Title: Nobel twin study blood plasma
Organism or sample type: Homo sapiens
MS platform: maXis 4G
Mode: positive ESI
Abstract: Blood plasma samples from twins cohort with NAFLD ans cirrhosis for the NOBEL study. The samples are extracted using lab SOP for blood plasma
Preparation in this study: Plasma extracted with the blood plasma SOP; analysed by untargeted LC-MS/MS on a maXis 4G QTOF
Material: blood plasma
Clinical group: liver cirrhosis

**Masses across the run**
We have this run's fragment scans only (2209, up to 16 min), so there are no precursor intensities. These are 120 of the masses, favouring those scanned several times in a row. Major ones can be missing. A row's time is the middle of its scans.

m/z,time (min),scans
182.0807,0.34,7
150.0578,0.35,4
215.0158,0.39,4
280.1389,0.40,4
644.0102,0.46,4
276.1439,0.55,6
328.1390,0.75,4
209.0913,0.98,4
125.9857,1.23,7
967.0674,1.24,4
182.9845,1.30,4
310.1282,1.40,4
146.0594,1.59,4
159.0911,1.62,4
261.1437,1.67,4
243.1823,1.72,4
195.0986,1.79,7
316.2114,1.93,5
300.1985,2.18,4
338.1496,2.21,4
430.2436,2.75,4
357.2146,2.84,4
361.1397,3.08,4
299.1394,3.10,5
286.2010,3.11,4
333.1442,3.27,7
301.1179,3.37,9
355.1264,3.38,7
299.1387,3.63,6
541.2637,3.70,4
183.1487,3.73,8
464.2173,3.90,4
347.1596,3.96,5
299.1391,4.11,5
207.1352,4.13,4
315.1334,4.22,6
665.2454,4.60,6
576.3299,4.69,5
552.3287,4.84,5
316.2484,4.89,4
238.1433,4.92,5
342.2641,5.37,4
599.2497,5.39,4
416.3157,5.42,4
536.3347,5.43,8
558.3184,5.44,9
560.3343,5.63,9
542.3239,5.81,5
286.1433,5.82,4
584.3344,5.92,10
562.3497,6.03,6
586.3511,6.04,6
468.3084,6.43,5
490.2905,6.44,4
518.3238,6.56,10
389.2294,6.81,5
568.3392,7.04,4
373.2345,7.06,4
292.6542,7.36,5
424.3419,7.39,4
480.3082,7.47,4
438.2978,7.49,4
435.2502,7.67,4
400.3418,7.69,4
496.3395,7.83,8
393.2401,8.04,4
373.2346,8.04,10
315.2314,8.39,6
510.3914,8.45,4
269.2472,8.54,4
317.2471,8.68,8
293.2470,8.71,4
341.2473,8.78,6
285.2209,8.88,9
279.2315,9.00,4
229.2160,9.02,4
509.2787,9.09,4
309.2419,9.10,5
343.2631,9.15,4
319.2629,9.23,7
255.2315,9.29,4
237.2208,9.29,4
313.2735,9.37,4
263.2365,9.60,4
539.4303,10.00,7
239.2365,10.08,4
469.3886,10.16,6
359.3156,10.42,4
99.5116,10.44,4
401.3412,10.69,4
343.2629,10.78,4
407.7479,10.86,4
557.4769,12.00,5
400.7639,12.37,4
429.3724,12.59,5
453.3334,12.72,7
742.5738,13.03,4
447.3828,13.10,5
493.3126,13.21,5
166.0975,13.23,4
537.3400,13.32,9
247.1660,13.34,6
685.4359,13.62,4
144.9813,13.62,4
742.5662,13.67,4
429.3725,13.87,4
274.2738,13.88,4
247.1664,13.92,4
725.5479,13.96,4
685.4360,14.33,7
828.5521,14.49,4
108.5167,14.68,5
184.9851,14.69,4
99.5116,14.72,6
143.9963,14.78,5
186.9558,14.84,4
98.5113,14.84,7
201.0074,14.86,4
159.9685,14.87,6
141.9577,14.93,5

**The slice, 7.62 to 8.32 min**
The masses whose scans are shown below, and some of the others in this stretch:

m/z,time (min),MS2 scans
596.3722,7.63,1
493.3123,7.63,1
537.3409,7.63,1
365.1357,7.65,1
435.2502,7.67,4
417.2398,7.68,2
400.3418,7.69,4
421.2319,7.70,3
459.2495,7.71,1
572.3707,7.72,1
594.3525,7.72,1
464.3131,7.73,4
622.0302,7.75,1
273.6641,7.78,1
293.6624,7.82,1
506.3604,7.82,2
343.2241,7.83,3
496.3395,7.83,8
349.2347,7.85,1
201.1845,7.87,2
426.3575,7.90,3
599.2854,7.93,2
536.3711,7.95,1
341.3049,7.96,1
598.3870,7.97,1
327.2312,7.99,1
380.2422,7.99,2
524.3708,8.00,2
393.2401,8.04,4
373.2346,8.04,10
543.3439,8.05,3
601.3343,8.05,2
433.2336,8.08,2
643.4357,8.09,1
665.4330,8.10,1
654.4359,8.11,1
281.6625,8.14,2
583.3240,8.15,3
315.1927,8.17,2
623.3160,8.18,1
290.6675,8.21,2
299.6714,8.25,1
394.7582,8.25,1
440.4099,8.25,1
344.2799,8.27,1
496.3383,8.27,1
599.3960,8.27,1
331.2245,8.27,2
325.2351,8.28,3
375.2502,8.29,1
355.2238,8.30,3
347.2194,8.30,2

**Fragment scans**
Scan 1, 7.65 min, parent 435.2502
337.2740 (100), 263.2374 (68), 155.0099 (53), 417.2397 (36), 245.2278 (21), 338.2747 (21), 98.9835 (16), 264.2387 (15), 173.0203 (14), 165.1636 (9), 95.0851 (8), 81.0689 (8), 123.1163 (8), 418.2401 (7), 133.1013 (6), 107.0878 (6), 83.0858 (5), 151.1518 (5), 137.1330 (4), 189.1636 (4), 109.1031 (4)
Composition C21H40O7P+; not identified further. A better scan would help confirm this.

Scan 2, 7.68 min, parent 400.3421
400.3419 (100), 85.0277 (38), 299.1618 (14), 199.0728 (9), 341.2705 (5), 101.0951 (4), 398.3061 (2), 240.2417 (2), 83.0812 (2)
Composition C23H46NO4+; not identified further. A better scan would help confirm this. (p = 0.98).
Assigned peaks:
400.3419: C23H46NO4+ (precursor)
101.0951: C6H13O+
85.0277: C4H5O2+

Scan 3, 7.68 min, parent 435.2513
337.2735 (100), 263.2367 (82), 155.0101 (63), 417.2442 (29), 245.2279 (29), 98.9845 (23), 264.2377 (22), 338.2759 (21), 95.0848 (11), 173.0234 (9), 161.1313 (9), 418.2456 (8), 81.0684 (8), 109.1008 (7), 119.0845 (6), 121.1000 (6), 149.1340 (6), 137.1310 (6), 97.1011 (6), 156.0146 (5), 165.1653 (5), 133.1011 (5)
A weak lead: LPA 18:2, C21H39O7P, [M+H]+. (p = 0.54).
Assigned peaks:
337.2735: C21H37O3+ loss of H3PO4
263.2367: C18H31O+ loss of C3H9O6P
161.1313: C12H17+
155.0101: C3H8O5P+
137.1310: C10H17+
133.1011: C10H13+
121.1000: C9H13+
119.0845: C9H11+
109.1008: C8H13+
98.9845: H4O4P+
97.1011: C7H13+
95.0848: C7H11+

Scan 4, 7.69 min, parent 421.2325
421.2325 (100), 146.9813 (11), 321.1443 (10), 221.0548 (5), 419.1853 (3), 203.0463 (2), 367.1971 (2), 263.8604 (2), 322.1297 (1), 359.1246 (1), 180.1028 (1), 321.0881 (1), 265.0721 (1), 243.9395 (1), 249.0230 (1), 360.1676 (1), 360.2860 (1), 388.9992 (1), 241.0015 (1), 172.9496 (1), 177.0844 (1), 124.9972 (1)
[M+Na]+ of C18H39O7P; best candidate, uncertain: Tri(butoxyethyl)phosphate, CCCCOCCOP(=O)(OCCOCCCC)OCCOCCCC.

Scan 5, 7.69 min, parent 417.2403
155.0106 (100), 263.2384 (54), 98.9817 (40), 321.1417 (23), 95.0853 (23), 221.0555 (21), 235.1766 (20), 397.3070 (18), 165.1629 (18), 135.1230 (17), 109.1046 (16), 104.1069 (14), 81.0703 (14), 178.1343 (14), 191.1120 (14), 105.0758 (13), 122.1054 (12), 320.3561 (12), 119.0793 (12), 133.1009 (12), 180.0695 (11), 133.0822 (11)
Appears at about the same time as scan 3, and together they fit one molecule, C21H39O7P, as [M+H]+ there and [M+H-H2O]+ here. That would make the ion C21H38O6P+.

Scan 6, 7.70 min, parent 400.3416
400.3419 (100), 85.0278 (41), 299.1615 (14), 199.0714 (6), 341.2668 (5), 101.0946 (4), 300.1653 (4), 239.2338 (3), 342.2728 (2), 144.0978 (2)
Composition C23H46NO4+; not identified further. A better scan would help confirm this. (p = 0.98).
Assigned peaks:
400.3419: C23H46NO4+ (precursor)
341.2668: C20H37O4+ loss of C3H9N
85.0278: C4H5O2+

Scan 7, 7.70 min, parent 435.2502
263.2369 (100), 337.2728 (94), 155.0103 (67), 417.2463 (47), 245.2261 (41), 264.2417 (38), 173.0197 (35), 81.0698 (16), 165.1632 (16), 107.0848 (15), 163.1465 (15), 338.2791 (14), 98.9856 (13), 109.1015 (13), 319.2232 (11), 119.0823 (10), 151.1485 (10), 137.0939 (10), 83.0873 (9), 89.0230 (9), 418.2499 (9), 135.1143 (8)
A weak lead: LPA 18:2, C21H39O7P, [M+H]+. (p = 0.53).
Assigned peaks:
337.2728: C21H37O3+ loss of H3PO4
263.2369: C18H31O+ loss of C3H9O6P
245.2261: C18H29+
173.0197: C3H10O6P+
165.1632: C12H21+
163.1465: C12H19+
155.0103: C3H8O5P+
109.1015: C8H13+
107.0848: C8H11+
89.0230: C3H5O3+
81.0698: C6H9+

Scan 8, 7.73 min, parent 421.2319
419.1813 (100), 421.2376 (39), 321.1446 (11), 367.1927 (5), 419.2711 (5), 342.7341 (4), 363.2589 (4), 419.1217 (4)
Best ion formula, uncertain: C18H39NaO7P+. Much of the strong signal is not assigned to this ion.

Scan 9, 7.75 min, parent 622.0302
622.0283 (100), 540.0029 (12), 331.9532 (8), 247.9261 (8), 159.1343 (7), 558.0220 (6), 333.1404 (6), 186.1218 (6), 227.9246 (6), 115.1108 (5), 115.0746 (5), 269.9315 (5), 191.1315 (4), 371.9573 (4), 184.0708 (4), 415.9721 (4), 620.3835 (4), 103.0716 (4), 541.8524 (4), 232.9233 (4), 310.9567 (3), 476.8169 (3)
Not annotated.

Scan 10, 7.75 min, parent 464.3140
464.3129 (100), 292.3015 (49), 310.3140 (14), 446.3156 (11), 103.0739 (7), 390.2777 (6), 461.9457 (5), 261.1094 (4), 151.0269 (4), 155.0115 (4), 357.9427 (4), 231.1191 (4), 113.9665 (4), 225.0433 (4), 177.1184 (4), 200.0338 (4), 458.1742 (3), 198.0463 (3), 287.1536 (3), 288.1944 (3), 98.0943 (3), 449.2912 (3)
Composition C23H47NO6P+; not identified further.

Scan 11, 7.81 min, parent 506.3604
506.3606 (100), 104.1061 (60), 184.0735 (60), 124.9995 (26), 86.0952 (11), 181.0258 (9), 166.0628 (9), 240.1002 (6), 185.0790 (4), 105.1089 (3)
A weak lead: LPC O-18:2, C26H52NO6P, [M+H]+. (p = 0.50).
Assigned peaks:
506.3606: C26H53NO6P+ (precursor)
184.0735: C5H15NO4P+
181.0258: C5H10O5P+
166.0628: C5H13NO3P+
124.9995: C2H6O4P+
104.1061: C5H14NO+
86.0952: C5H12N+

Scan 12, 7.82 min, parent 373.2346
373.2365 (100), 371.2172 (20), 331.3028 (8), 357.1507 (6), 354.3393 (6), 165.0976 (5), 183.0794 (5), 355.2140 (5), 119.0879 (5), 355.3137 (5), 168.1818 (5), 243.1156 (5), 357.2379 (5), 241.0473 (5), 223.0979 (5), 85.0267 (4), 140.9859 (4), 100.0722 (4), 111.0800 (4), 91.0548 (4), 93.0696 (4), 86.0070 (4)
By mass alone: 111.0800 C7H11O+, 93.0696 C7H9+.

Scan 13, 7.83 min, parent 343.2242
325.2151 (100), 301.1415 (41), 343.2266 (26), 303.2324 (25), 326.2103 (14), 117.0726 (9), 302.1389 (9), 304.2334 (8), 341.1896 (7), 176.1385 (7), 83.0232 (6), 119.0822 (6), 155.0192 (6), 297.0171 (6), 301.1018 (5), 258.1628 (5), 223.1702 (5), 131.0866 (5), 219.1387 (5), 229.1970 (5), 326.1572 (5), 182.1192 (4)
Best ion formula, uncertain: C20H32NaO3+.

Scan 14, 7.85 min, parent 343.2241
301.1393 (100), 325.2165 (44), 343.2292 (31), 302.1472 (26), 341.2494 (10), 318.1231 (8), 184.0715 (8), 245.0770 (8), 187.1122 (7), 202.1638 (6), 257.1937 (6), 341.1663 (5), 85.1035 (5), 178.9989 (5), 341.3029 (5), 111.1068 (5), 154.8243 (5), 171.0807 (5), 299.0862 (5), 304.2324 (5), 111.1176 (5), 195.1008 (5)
Best ion formula, uncertain: C20H32NaO3+. A better scan would help confirm this. Much of the strong signal is not assigned to this ion.

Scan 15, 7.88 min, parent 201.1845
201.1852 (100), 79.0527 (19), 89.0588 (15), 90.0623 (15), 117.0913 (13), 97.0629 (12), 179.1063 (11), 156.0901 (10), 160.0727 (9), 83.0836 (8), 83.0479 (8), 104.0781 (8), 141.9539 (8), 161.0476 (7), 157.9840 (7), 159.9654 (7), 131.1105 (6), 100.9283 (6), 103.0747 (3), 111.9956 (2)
Best ion formula, uncertain: C12H25O2+.

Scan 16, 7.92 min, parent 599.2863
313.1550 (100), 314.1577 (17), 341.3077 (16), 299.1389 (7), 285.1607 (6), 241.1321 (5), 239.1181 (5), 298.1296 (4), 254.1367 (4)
Ion C34H39N4O6+, likely [M+H]+ of C34H38N4O6; structure open. (p = 0.94). Class: Tetrapyrroles and derivatives.
Assigned peaks:
313.1550: C21H19N3+•
299.1389: C17H19N2O3+
254.1367: C13H20NO4+
241.1321: C15H17N2O+
Possible structures for C34H38N4O6 [M+H]+ (probability):
C=CC1=C(C)C(=Cc2[nH]c(Cc3[nH]c(C=C4NC(=O)C(C)=C4C=C)c(C)c3CCC(=O)O)c(CCC(=O)OC)c2C)NC1=O: 0.15
C=CC1=C(C)C(=O)NC1=Cc1[nH]c(C(C)c2[nH]c(C=C3NC(=O)C(C)=C3C=C)c(C)c2CCC(=O)O)c(CCC(=O)O)c1C: 0.09
C=CC1=C(C)C(=Cc2[nH]c(Cc3[nH]c(C=C4NC(=O)C(C)=C4C=C)c(C)c3CCC(=O)OC)c(CCC(=O)O)c2C)NC1=O: 0.07
C=CC1=C(C)C(=O)NC1=Cc1[nH]c(Cc2[nH]c(C=C3NC(=O)C(C)=C3C=C)c(C)c2CCC(=O)OC)c(CCC(=O)O)c1C: 0.06
C=CC1=C(C)C(=Cc2[nH]c(Cc3[nH]c(C=C4NC(=O)C(C=C)=C4C)c(C)c3CCC(=O)OC)c(CCC(=O)O)c2C)NC1=O: 0.04
none of these: 0.59

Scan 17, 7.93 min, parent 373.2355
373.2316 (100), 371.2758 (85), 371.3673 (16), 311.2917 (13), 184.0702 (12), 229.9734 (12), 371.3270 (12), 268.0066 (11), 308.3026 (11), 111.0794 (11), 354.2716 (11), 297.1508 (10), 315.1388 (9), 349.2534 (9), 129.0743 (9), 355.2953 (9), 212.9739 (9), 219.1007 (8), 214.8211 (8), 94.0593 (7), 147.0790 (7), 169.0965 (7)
Best ion formula, uncertain: C21H34NaO4+. A better scan would help confirm this. Much of the strong signal is not assigned to this ion.

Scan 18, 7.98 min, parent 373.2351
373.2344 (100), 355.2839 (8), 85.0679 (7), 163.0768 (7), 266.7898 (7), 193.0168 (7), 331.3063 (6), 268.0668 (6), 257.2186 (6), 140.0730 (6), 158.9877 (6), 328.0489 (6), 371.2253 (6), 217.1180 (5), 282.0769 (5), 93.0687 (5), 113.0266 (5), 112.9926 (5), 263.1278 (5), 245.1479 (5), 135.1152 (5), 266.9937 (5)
Best ion formula, uncertain: C21H34NaO4+. A better scan would help confirm this.

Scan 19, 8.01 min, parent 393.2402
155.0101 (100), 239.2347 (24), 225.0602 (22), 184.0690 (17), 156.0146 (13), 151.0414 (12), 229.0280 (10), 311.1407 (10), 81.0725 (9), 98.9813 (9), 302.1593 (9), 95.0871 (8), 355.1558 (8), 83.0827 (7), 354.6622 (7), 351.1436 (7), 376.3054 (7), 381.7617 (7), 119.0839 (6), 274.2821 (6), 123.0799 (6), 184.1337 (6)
Best ion formula, uncertain: C19H38O6P+. (p = 0.66).
Assigned peaks:
239.2347: C16H31O+ loss of C3H7O5P
155.0101: C3H8O5P+
123.0799: C8H11O+

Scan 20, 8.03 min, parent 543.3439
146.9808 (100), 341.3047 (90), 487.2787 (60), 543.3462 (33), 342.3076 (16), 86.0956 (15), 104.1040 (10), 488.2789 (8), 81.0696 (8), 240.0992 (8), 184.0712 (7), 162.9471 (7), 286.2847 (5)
Mass differences fit C4H8 to 487.2787. By mass alone: 86.0956 C5H12N+, 81.0696 C6H9+.

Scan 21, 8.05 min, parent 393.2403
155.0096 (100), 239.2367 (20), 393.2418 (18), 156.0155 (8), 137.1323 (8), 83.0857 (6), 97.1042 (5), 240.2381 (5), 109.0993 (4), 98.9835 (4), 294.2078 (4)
Best ion formula, uncertain: C19H38O6P+. (p = 0.86).
Assigned peaks:
393.2418: C19H38O6P+ (precursor)
239.2367: C16H31O+ loss of C3H7O5P
155.0096: C3H8O5P+
137.1323: C10H17+
98.9835: H4O4P+
83.0857: C6H11+
Possible structures for C19H37O6P [M+H]+ (probability):
CPA(16:0/0:0), CCCCCCCCCCCCCCCC(=O)OCC1COP(=O)(O)O1: 0.44
none of these: 0.56

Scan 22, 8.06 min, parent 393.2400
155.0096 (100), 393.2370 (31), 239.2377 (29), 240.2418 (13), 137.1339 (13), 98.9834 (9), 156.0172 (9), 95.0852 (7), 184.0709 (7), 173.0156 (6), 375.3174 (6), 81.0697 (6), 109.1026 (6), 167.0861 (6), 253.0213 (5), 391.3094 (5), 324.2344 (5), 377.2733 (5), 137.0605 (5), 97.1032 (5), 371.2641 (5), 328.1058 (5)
Best ion formula, uncertain: C19H38O6P+. (p = 0.61).
Assigned peaks:
393.2370: C19H38O6P+ (precursor)
155.0096: C3H8O5P+
98.9834: H4O4P+
95.0852: C7H11+
81.0697: C6H9+

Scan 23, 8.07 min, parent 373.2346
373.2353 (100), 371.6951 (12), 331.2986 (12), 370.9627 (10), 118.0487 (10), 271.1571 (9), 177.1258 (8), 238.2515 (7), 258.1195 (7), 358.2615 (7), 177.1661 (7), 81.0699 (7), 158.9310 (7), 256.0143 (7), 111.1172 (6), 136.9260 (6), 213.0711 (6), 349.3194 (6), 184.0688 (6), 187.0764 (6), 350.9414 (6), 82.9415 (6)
Best ion formula, uncertain: C21H34NaO4+. A better scan would help confirm this.

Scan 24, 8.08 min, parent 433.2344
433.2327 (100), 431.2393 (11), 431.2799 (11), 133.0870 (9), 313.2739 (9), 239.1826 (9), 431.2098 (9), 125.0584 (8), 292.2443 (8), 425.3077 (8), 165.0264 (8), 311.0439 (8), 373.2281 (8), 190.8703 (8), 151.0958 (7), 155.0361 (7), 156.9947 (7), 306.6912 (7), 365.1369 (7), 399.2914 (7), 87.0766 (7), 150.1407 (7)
Best ion formula, uncertain: C19H39NaO7P+. A better scan would help confirm this.

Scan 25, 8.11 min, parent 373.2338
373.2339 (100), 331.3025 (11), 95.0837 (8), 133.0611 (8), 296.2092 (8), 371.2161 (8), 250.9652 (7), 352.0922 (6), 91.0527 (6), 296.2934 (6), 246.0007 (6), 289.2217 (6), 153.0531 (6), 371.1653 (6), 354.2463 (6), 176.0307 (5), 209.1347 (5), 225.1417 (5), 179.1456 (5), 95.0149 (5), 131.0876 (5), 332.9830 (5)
Best ion formula, uncertain: C21H34NaO4+.

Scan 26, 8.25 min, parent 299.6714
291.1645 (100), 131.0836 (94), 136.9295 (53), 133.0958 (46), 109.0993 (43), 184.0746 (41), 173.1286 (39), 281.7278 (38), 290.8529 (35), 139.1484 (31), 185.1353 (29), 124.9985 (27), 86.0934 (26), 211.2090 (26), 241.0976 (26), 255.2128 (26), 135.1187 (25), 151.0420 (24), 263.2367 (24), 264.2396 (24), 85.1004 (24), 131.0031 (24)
By mass alone: 85.1004 C6H13+.

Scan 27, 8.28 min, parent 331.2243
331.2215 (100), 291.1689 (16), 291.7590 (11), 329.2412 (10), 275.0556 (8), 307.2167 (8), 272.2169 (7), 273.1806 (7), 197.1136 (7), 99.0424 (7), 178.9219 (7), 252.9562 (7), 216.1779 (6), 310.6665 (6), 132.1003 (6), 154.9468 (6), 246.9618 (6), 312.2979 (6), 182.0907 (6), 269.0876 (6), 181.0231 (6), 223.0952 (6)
Best ion formula, uncertain: C19H32NaO3+. Another ion of the same compound would help confirm this.

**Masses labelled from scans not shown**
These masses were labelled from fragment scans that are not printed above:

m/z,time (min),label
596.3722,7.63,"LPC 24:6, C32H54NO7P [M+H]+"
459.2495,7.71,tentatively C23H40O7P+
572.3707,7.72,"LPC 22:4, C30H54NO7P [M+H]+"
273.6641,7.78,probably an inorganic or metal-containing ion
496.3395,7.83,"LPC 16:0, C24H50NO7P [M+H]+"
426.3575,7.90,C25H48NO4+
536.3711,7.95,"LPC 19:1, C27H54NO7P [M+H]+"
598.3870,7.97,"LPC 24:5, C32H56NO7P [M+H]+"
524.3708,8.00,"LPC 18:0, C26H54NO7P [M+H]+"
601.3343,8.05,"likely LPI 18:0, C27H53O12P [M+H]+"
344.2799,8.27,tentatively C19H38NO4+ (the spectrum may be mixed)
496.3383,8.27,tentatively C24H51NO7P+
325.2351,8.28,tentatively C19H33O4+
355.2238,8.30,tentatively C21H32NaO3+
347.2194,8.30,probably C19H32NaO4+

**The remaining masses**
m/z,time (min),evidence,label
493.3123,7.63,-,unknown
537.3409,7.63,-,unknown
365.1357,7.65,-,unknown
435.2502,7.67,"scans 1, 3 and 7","tentatively LPA 18:2, C21H39O7P [M+H]+"
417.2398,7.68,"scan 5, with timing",probably [M+H-H2O]+ of the molecule that gives 435.2502 (tentatively LPA 18:2)
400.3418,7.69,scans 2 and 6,probably C23H46NO4+
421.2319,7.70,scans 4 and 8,"tentatively Tri(butoxyethyl)phosphate, C18H39O7P [M+Na]+, usually a lab contaminant"
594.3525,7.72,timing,probably [M+Na]+ of the molecule that gives 572.3707 (LPC 22:4)
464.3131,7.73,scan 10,probably C23H47NO6P+
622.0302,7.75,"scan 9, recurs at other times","unknown (perhaps background, or a peak's tail)"
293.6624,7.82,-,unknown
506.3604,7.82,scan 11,"tentatively LPC O-18:2, C26H52NO6P [M+H]+"
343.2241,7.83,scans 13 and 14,tentatively C20H32NaO3+
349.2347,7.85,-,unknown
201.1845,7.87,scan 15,tentatively C12H25O2+
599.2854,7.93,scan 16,probably C34H38N4O6 [M+H]+
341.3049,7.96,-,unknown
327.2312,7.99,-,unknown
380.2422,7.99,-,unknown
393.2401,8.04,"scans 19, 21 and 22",tentatively C19H38O6P+
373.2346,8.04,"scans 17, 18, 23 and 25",tentatively C21H34NaO4+ (the spectrum may be mixed)
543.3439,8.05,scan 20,unknown
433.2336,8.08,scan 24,tentatively C19H39NaO7P+
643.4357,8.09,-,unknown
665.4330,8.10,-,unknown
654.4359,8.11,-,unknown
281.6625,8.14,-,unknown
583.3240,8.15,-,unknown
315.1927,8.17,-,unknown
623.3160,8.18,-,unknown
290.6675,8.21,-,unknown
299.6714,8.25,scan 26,unknown
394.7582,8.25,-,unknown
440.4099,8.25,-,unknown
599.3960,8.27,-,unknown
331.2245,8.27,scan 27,tentatively C19H32NaO3+
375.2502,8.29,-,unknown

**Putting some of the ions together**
- At 7.67 min, 2 masses probably come from one molecule, tentatively LPA 18:2 (C21H39O7P): 435.2502 [M+H]+ and 417.2398 [M+H-H2O]+.
- At 7.72 min, 2 masses probably come from one molecule, LPC 22:4 (C30H54NO7P): 572.3707 [M+H]+ and 594.3525 [M+Na]+.